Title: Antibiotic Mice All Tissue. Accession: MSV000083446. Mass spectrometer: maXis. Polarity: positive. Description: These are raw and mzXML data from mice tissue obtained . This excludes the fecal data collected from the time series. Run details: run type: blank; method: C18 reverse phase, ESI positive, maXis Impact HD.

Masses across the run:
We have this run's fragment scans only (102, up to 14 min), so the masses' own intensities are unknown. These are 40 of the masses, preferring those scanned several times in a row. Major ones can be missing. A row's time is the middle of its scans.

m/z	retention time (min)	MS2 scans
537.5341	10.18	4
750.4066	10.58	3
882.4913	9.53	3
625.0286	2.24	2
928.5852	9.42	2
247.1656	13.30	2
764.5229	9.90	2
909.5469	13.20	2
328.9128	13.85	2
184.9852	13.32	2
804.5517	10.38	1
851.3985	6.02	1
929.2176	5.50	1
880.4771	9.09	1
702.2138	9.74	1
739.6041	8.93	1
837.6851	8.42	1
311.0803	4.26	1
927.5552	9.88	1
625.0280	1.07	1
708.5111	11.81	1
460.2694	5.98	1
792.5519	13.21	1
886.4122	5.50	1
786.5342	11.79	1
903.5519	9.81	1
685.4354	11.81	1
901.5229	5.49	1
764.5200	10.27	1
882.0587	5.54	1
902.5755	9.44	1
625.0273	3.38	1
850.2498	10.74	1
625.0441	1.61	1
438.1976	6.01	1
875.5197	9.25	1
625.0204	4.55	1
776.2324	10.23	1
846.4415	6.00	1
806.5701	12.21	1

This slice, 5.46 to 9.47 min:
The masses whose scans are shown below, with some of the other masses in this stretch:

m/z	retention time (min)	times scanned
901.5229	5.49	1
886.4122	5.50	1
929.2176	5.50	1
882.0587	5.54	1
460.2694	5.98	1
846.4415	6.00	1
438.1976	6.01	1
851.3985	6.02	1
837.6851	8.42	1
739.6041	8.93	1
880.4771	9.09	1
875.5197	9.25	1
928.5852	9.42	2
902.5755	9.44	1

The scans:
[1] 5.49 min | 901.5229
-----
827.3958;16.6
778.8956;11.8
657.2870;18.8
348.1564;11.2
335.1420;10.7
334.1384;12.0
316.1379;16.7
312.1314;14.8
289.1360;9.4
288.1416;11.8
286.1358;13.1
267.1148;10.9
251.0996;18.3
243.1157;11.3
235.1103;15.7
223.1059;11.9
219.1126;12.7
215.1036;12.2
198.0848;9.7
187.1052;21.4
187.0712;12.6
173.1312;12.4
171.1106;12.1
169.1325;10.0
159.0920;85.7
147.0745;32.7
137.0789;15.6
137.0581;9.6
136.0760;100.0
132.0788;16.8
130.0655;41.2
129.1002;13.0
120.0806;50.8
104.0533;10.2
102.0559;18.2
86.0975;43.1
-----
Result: Ion formula probably C40H84N2NaO14P2+. This ion alone may not settle the call. Confidence 0.57.
Peak formulas, by exact mass:
657.2870 C25H52N2NaO12P2+
187.1052 C6H16N2NaO3+
173.1312 C13H17+
171.1106 C6H16N2NaO2+
169.1325 C9H17N2O+
137.0581 C6H10NaO2+
136.0760 C8H10NO+
130.0655 C9H8N+
120.0806 C8H10N+
102.0559 C4H8NO2+

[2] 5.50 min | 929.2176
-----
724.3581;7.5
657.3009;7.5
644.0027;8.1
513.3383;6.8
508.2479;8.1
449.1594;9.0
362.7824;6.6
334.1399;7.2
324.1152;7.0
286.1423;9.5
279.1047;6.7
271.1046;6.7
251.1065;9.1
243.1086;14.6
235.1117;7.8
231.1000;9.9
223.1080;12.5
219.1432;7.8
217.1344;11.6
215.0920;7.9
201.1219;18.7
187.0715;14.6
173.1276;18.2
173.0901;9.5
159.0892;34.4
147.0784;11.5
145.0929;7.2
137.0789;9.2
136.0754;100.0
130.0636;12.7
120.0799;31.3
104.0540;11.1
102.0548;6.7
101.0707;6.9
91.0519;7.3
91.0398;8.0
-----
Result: Small ions: 102.0548 C4H8NO2+, 101.0707 C4H9N2O+.

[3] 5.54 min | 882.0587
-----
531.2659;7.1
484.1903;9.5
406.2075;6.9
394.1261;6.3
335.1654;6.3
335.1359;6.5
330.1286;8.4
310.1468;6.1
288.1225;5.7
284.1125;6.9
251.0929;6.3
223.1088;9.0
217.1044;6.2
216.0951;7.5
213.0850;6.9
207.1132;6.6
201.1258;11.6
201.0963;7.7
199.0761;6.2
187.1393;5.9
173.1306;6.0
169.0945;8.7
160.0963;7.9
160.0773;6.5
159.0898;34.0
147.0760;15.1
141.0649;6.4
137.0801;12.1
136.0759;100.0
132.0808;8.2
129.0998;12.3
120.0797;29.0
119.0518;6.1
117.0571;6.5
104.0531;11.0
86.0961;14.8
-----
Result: Small ions: 132.0808 C9H10N+, 86.0961 C5H12N+.

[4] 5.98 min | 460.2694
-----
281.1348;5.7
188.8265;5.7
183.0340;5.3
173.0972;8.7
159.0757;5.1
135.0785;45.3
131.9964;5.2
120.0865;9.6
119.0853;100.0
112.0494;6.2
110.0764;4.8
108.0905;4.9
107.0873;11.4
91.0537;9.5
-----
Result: Ion formula probably C26H38NO6+. A better scan would help confirm this. Confidence 0.70.
Peak formulas, by exact mass:
119.0853 C9H11+
91.0537 C7H7+

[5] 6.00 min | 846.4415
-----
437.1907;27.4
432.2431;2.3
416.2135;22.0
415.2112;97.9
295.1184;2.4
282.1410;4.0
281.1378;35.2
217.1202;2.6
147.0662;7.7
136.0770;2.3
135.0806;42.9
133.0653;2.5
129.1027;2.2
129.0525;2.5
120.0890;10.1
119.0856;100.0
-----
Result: Ion formula probably C48H64NO12+. This ion alone may not settle the call. Confidence 0.73.
Peak formulas, by exact mass:
437.1907 C33H25O+
415.2112 C24H31O6+
281.1378 C15H21O5+
135.0806 C9H11O+
119.0856 C9H11+

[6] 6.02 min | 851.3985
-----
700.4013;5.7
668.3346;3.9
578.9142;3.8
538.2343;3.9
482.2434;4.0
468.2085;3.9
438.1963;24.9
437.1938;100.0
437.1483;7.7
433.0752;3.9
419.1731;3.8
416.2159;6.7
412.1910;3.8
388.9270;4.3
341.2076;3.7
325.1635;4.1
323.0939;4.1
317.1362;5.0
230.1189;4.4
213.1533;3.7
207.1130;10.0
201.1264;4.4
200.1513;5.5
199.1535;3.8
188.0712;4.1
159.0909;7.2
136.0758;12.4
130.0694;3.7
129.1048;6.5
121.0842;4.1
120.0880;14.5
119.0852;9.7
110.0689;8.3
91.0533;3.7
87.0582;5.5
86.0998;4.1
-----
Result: Ion formula probably C48H60NaO12+. A better scan would help confirm this. Confidence 0.71.
Peak formulas, by exact mass:
437.1483 C30H22NaO2+
323.0939 C10H20NaO10+
201.1264 C14H17O+
119.0852 C9H11+

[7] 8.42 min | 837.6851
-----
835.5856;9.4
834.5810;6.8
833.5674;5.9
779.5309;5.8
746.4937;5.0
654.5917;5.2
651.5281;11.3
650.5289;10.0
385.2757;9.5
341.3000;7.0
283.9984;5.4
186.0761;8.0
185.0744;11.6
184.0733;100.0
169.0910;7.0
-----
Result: Ion formula probably C49H94N2O6P+. Confidence 0.51.
Peak formulas, by exact mass:
184.0733 C5H15NO4P+

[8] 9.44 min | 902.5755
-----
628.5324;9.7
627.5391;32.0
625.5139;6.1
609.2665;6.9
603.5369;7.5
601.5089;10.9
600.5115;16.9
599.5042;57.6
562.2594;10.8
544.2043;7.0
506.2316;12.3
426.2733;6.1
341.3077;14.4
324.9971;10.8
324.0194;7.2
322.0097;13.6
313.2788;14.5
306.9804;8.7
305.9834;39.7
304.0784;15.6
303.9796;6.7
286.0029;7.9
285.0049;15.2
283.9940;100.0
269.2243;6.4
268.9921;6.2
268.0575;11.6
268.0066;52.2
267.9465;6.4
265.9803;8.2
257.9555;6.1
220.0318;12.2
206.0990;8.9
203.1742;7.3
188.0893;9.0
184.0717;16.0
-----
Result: Ion formula probably C47H85NO13P+. Confidence 0.57.
Peak formulas, by exact mass:
609.2665 C27H46O13P+
600.5115 C35H71NO4P+
599.5042 C39H67O4+
562.2594 C22H45NO13P+
506.2316 C19H41NO12P+
341.3077 C24H39N+•
322.0097 C13H9NO7P+
305.9834 C5H9NO12P+
304.0784 C8H19NO9P+
283.9940 C10H7NO7P+
269.2243 C20H29+
268.0575 C8H15NO7P+
267.9465 C5H3NO10P+
184.0717 C5H15NO4P+

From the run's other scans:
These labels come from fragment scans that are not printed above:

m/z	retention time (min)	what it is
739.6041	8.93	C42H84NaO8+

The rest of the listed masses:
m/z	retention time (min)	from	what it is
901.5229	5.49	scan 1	tentatively C40H84N2NaO14P2+
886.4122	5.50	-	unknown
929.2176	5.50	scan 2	unknown
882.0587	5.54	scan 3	unknown
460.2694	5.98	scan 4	tentatively C26H38NO6+
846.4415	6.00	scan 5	tentatively C48H64NO12+
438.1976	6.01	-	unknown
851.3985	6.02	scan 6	tentatively C48H60NaO12+
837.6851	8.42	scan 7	tentatively C49H94N2O6P+
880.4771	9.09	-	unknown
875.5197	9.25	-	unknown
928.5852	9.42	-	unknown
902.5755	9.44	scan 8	tentatively C47H85NO13P+